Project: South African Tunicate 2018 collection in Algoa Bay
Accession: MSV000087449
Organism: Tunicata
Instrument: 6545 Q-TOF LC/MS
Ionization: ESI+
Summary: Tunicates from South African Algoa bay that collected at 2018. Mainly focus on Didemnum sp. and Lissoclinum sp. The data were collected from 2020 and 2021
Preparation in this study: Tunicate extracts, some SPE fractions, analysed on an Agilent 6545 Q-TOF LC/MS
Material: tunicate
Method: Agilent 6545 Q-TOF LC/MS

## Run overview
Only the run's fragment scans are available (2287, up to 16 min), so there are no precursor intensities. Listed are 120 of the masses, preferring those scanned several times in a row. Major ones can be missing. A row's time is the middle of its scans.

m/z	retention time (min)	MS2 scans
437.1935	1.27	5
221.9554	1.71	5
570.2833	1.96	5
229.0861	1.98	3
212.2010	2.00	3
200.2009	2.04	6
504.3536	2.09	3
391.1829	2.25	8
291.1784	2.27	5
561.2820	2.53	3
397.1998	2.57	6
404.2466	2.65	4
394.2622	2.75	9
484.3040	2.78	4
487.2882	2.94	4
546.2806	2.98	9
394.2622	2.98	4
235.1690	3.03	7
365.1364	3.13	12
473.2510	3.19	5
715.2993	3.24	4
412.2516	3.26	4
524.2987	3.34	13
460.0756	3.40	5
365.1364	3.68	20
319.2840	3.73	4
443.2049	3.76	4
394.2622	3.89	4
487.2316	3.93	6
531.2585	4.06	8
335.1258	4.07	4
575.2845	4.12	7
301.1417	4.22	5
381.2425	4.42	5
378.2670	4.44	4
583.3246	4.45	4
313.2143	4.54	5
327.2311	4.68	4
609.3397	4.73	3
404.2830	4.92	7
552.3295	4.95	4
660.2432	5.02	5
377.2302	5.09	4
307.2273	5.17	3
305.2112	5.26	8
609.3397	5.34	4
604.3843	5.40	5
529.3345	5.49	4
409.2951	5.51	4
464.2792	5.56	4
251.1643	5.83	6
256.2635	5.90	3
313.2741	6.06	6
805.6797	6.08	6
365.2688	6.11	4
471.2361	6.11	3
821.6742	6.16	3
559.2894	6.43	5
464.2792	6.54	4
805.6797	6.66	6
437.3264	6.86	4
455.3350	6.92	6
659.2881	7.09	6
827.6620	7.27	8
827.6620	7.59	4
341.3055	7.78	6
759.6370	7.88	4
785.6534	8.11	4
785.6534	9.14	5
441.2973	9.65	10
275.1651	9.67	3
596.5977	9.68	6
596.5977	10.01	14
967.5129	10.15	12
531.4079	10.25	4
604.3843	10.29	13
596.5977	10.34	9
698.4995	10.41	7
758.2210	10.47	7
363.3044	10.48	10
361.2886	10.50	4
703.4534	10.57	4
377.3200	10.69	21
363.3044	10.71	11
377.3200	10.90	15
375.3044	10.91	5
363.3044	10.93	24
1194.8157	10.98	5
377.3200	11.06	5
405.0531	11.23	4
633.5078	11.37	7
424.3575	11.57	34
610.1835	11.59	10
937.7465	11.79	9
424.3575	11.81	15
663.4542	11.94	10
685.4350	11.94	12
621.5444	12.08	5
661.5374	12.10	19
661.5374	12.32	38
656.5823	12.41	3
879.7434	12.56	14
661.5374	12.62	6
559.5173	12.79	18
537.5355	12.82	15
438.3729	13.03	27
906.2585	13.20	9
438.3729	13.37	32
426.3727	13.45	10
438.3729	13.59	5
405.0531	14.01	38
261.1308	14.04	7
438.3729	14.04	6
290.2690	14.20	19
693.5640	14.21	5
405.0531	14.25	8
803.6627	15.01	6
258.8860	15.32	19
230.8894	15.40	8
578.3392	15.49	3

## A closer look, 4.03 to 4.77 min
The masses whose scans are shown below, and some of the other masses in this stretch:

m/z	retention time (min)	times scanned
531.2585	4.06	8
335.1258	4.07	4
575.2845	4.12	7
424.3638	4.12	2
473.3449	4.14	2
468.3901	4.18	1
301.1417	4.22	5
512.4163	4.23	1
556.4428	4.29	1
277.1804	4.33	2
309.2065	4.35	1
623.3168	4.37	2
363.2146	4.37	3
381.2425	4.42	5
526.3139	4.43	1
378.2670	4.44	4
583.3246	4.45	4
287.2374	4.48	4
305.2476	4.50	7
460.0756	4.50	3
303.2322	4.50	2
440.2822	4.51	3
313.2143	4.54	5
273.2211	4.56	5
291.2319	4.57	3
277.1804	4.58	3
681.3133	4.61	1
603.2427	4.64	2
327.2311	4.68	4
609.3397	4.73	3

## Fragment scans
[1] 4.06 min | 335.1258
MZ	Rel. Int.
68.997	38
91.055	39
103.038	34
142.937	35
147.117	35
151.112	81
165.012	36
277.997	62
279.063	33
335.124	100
Ion formula probably C19H20NaO4+. This scan alone may not settle the call.

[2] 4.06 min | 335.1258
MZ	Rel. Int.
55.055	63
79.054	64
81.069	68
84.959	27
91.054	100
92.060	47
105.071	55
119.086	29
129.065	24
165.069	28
[M+Na]+ of C19H20O4; a weak lead is Benzyl butyl phthalate, CCCCOC(=O)c1ccccc1C(=O)OCc1ccccc1 or something close to it. This scan alone may not settle the call.
Candidates for C19H20O4 [M+Na]+, with the chance of each:
- 0.28 Benzyl butyl phthalate, CCCCOC(=O)c1ccccc1C(=O)OCc1ccccc1
- 0.72 something else
Annotated peaks:
- 55.055 C4H7+
- 79.054 C6H7+
- 81.069 C6H9+
- 91.054 C7H7+
- 105.071 C8H9+
- 119.086 C9H11+

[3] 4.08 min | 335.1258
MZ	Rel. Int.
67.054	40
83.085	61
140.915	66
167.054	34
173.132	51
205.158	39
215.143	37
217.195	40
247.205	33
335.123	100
Ion formula probably C19H20NaO4+. This scan alone may not settle the call.

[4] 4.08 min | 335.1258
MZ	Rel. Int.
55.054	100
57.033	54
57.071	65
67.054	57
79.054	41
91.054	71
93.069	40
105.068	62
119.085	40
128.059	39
[M+Na]+ of C19H20O4; a weak lead is Benzyl butyl phthalate, CCCCOC(=O)c1ccccc1C(=O)OCc1ccccc1 or something close to it. This scan alone may not settle the call.
Candidates for C19H20O4 [M+Na]+, with the chance of each:
- 0.28 Benzyl butyl phthalate, CCCCOC(=O)c1ccccc1C(=O)OCc1ccccc1
- 0.72 something else
Annotated peaks:
- 55.054 C4H7+
- 57.033 C3H5O+
- 57.071 C4H9+
- 67.054 C5H7+
- 79.054 C6H7+
- 91.054 C7H7+
- 119.085 C9H11+

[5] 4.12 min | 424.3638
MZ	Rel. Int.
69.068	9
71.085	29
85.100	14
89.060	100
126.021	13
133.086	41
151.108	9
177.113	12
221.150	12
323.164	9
[M+NH4]+ of C22H46O6; a weak lead is Laureth-5, CCCCCCCCCCCCOCCOCCOCCOCCOCCO or something close to it. Class: Organooxygen compounds.
Candidates for C22H46O6 [M+NH4]+, with the chance of each:
- 0.40 Laureth-5, CCCCCCCCCCCCOCCOCCOCCOCCOCCO
- 0.04 CCCCCCCC(CCCC)OCCOCCOCCOCCOCCO
- 0.04 CCCCCCCCCC(C)COCCOCCOCCOCCOCCO
- 0.04 CCCCC(C)CCCCCCOCCOCCOCCOCCOCCO
- 0.04 CCCCCCC(C)CCCCOCCOCCOCCOCCOCCO
- 0.44 something else
Annotated peaks:
- 71.085 C5H11+
- 85.100 C6H13+

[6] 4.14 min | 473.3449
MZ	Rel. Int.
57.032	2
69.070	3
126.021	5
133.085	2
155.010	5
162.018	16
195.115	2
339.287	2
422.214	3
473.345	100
Ion formula probably C24H50NaO7+. Another ion of the same compound would help confirm this.

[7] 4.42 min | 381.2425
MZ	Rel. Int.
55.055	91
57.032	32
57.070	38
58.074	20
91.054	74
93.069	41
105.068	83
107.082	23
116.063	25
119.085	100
The ion is C25H33O3+.
Annotated peaks:
- 55.055 C4H7+
- 57.070 C4H9+
- 91.054 C7H7+
- 93.069 C7H9+
- 119.085 C9H11+

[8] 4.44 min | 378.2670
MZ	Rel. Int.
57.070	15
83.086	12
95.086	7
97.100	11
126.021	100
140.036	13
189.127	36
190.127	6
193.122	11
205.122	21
[M+H]+ of C19H39NO4S; probably 2-(heptadecanoylamino)ethanesulfonic acid, CCCCCCCCCCCCCCCCC(=O)NCCS(=O)(=O)O or a near isomer. Class: Fatty Acyls.
Candidates for C19H39NO4S [M+H]+, with the chance of each:
- 0.16 2-(heptadecanoylamino)ethanesulfonic acid, CCCCCCCCCCCCCCCCC(=O)NCCS(=O)(=O)O
- 0.84 something else
Annotated peaks:
- 57.070 C4H9+
- 83.086 C6H11+
- 95.086 C7H11+
- 97.100 C7H13+
- 126.021 C2H8NO3S+
- 189.127 C13H17O+
- 193.122 C12H17O2+
- 205.122 C13H17O2+

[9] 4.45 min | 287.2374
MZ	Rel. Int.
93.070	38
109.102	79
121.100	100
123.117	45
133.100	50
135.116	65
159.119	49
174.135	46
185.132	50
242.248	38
The ion is C20H31O+.

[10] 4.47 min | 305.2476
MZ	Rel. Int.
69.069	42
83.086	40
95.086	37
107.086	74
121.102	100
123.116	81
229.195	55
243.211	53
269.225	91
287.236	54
The ion is C20H33O2+.

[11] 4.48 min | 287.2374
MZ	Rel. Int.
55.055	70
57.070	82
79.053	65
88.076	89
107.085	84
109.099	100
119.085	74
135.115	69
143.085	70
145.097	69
Ion formula probably C20H31O+. Some main peaks are unassigned, so the spectrum may be mixed.

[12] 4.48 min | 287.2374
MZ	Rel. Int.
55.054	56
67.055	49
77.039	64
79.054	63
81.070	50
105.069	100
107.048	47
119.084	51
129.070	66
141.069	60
The ion is C20H31O+.
Annotated peaks:
- 55.054 C4H7+
- 67.055 C5H7+
- 77.039 C6H5+
- 79.054 C6H7+
- 81.070 C6H9+
- 105.069 C8H9+
- 129.070 C10H9+
- 141.069 C11H9+

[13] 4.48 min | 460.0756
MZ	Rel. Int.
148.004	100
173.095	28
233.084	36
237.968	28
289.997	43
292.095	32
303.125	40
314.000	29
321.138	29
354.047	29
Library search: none. Formula: undetermined.

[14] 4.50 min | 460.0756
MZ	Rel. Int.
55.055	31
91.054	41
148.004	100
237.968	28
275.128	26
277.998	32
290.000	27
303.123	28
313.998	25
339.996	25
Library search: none. Formula: undetermined. Fragments with one fitting formula: 91.054 C7H7+. Commonly read as 91.054 (benzyl or tropylium), though other structures fit.

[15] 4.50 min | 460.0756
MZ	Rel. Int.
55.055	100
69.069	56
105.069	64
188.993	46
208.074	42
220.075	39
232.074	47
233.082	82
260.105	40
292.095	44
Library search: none. Tentative formulas, best first: C16H19N3O11P+ 0.09. Fragments with one fitting formula: 105.069 C8H9+, 69.069 C5H9+, 55.055 C4H7+.

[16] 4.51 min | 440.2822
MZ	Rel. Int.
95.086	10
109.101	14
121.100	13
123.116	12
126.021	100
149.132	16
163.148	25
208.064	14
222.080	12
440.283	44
C24H42NO4S+; most likely C24H41NO4S as [M+H]+. No structure assigned.
Annotated peaks:
- 95.086 C7H11+
- 109.101 C8H13+
- 126.021 C2H8NO3S+
- 149.132 C11H17+
- 163.148 C12H19+
- 208.064 C7H14NO4S+
- 222.080 C8H16NO4S+
- 440.283 precursor

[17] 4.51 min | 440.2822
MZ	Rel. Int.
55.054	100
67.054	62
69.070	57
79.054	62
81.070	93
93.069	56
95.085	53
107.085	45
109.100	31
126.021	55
C24H42NO4S+; most likely C24H41NO4S as [M+H]+. No structure assigned. This scan alone may not settle the call.
Annotated peaks:
- 55.054 C4H7+
- 67.054 C5H7+
- 69.070 C5H9+
- 79.054 C6H7+
- 81.070 C6H9+
- 93.069 C7H9+
- 95.085 C7H11+
- 107.085 C8H11+
- 109.100 C8H13+
- 126.021 C2H8NO3S+

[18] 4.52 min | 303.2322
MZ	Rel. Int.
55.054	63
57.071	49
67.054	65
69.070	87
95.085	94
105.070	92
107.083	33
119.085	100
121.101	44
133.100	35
The ion is C20H31O2+.
Annotated peaks:
- 55.054 C4H7+
- 67.054 C5H7+
- 69.070 C5H9+
- 95.085 C7H11+
- 105.070 C8H9+
- 119.085 C9H11+
- 121.101 C9H13+

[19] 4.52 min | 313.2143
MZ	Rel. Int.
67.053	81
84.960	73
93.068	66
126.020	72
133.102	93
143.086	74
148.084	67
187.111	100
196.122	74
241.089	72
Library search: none. Formula: undetermined.

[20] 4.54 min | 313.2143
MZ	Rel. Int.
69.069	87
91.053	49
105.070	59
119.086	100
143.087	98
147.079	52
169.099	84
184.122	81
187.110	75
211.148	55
Ion formula probably C19H30NaO2+.
Candidates for C19H30O2 [M+Na]+, with the chance of each:
- 0.18 Dihydrotestosterone, CC12CCC3C(CCC4CC(=O)CCC43C)C1CCC2O
- 0.82 something else
Annotated peaks:
- 69.069 C5H9+
- 91.053 C7H7+
- 105.070 C8H9+
- 119.086 C9H11+
- 187.110 C11H16NaO+
- 211.148 C16H19+

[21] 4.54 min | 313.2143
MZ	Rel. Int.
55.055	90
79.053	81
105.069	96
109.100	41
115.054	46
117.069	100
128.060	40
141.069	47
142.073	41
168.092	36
Ion formula probably C19H30NaO2+.
Annotated peaks:
- 55.055 C4H7+
- 79.053 C6H7+
- 105.069 C8H9+
- 109.100 C8H13+
- 115.054 C9H7+
- 117.069 C9H9+
- 141.069 C11H9+

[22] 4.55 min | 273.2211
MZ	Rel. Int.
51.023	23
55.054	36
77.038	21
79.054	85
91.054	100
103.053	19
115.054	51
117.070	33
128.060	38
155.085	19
The ion is C19H29O+.
Candidates for C19H28O [M+H]+, with the chance of each:
- 0.10 2-Androstenone, CC12CCC3C(CCC4CC=CCC43C)C1CCC2=O
- 0.90 something else
Annotated peaks:
- 51.023 C4H3+
- 55.054 C4H7+
- 77.038 C6H5+
- 79.054 C6H7+
- 91.054 C7H7+
- 115.054 C9H7+
- 117.070 C9H9+

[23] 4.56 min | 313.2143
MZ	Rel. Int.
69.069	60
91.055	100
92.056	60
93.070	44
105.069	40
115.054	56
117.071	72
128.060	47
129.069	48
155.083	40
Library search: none. Formula: undetermined. Fragments with one fitting formula: 129.069 C10H9+, 115.054 C9H7+, 105.069 C8H9+, 93.070 C7H9+, 91.055 C7H7+, 69.069 C5H9+. Commonly read as 91.055 (benzyl or tropylium), though other structures fit.

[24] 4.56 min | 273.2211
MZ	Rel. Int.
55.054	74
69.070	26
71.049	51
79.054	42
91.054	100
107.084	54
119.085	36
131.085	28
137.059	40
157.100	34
The ion is C19H29O+.
Annotated peaks:
- 55.054 C4H7+
- 69.070 C5H9+
- 71.049 C4H7O+
- 79.054 C6H7+
- 91.054 C7H7+
- 119.085 C9H11+
- 131.085 C10H11+

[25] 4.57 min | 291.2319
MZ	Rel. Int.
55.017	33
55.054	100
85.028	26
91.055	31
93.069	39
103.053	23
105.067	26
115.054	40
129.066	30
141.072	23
The ion is C19H31O2+.
Annotated peaks:
- 55.017 C3H3O+
- 55.054 C4H7+
- 85.028 C4H5O2+
- 91.055 C7H7+
- 93.069 C7H9+
- 115.054 C9H7+

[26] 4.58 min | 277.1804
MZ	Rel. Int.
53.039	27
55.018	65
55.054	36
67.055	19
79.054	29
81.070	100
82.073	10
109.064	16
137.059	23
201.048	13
The ion is C17H25O3+.
Annotated peaks:
- 53.039 C4H5+
- 55.018 C3H3O+
- 55.054 C4H7+
- 67.055 C5H7+
- 79.054 C6H7+
- 81.070 C6H9+
- 109.064 C7H9O+
- 137.059 C8H9O2+

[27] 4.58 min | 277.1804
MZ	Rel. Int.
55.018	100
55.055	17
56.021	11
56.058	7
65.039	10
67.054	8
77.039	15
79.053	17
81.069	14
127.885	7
C17H25O3+; most likely C17H24O3 as [M+H]+. No structure assigned.
Annotated peaks:
- 55.018 C3H3O+
- 55.055 C4H7+
- 65.039 C5H5+
- 67.054 C5H7+
- 77.039 C6H5+
- 79.053 C6H7+
- 81.069 C6H9+

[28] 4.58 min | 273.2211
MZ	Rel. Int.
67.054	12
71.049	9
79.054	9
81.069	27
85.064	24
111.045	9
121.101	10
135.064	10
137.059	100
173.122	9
Ion formula probably C19H29O+. Some main peaks are unassigned, so the spectrum may be mixed.

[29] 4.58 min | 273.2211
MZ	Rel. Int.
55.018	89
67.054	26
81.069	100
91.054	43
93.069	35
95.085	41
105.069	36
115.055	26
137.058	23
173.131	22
The ion is C19H29O+.
Annotated peaks:
- 55.018 C3H3O+
- 67.054 C5H7+
- 81.069 C6H9+
- 91.054 C7H7+
- 93.069 C7H9+
- 95.085 C7H11+
- 105.069 C8H9+
- 115.055 C9H7+

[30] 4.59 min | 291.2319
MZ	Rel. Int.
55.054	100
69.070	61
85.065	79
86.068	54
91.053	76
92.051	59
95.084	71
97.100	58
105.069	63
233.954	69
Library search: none. Formula: undetermined. Fragments with one fitting formula: 105.069 C8H9+, 69.070 C5H9+, 55.054 C4H7+.

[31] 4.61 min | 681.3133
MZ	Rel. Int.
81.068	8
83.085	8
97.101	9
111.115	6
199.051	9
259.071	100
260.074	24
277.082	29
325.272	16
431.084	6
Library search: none. Formula: undetermined. Fragments with one fitting formula: 97.101 C7H13+, 83.085 C6H11+.

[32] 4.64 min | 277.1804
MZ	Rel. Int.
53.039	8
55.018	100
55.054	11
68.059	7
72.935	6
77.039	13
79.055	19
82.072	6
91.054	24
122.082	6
C17H25O3+; most likely C17H24O3 as [M+H]+. No structure assigned.
Annotated peaks:
- 53.039 C4H5+
- 55.018 C3H3O+
- 55.054 C4H7+
- 77.039 C6H5+
- 79.055 C6H7+
- 91.054 C7H7+

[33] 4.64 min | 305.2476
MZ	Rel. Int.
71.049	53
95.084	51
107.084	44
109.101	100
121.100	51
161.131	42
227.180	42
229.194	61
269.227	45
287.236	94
The ion is C20H33O2+.
Annotated peaks:
- 71.049 C4H7O+
- 109.101 C8H13+
- 121.100 C9H13+
- 161.131 C12H17+
- 227.180 C17H23+
- 229.194 C17H25+
- 269.227 C20H29+
- 287.236 C20H31O+

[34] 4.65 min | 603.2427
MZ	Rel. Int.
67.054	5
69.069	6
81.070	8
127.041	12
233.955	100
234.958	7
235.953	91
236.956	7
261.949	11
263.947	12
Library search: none. Formula: undetermined. Fragments with one fitting formula: 81.070 C6H9+, 69.069 C5H9+.

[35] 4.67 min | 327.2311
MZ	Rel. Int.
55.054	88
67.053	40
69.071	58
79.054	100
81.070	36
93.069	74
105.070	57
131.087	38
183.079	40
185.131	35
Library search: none. Formula: undetermined. Fragments with one fitting formula: 105.070 C8H9+, 81.070 C6H9+, 79.054 C6H7+, 67.053 C5H7+, 55.054 C4H7+.

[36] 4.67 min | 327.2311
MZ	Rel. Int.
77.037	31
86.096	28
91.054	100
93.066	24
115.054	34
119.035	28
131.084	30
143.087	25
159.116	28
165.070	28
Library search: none. Formula: undetermined. Fragments with one fitting formula: 115.054 C9H7+, 91.054 C7H7+, 86.096 C5H12N+. Commonly read as 91.054 (benzyl or tropylium), 86.096 (leucine or isoleucine immonium), though other structures fit.

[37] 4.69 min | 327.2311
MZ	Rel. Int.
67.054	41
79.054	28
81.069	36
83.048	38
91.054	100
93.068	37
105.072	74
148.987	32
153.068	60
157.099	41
Ion formula probably C20H32NaO2+. Another ion of the same compound would help confirm this.

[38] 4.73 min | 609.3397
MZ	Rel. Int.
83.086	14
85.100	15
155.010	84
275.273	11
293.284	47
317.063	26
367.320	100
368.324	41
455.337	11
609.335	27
Ion formula probably C34H50NaO8+. This scan alone may not settle the call.
Annotated peaks:
- 83.086 C6H11+
- 85.100 C6H13+
- 275.273 C20H35+
- 293.284 C20H37O+
- 317.063 C14H14NaO7+
- 455.337 C26H47O6+
- 609.335 precursor

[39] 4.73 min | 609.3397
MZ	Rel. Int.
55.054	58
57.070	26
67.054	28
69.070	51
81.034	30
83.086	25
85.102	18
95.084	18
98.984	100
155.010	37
Ion formula probably C34H50NaO8+. This scan alone may not settle the call.
Annotated peaks:
- 55.054 C4H7+
- 57.070 C4H9+
- 67.054 C5H7+
- 69.070 C5H9+
- 81.034 C5H5O+
- 83.086 C6H11+
- 85.102 C6H13+

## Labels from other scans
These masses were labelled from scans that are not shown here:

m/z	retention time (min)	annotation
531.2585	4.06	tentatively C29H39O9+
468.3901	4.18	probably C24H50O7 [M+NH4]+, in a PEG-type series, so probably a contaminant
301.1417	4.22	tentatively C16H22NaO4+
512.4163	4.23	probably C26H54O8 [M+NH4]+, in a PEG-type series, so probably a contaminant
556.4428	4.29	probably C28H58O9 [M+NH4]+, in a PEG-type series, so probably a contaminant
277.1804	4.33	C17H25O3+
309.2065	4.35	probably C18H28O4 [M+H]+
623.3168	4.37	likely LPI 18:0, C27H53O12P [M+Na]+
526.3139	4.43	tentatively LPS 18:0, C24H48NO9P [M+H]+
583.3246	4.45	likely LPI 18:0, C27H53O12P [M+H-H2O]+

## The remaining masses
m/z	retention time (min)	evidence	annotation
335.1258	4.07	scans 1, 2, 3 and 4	tentatively Benzyl butyl phthalate or an isomer, C19H20O4 [M+Na]+, usually a lab contaminant
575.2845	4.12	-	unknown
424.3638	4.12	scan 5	tentatively Laureth-5 or an isomer, C22H46O6 [M+NH4]+, usually a lab contaminant
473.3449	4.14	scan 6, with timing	probably [M+Na]+ of the molecule that gives 468.3901 (C24H50O7), in a PEG-type series, so probably a contaminant
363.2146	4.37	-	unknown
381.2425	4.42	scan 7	C25H33O3+
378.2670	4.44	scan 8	likely 2-(heptadecanoylamino)ethanesulfonic acid or an isomer, C19H39NO4S [M+H]+
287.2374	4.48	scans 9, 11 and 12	probably C20H31O+
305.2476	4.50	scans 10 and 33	probably C20H33O2+
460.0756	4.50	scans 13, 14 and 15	unknown
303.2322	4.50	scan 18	C20H31O2+
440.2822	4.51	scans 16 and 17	probably C24H41NO4S [M+H]+
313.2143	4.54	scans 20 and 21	tentatively C19H30NaO2+
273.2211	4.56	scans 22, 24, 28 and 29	C19H29O+
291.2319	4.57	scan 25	C19H31O2+
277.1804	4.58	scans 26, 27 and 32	probably C17H24O3 [M+H]+
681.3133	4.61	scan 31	unknown
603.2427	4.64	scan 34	unknown
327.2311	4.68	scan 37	tentatively C20H32NaO2+
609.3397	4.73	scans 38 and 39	tentatively C34H50NaO8+

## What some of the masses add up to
- At 4.18 min, 2 masses probably come from one molecule, C24H50O7, in a PEG-type series, so probably a contaminant: 468.3901 [M+NH4]+ and 473.3449 [M+Na]+.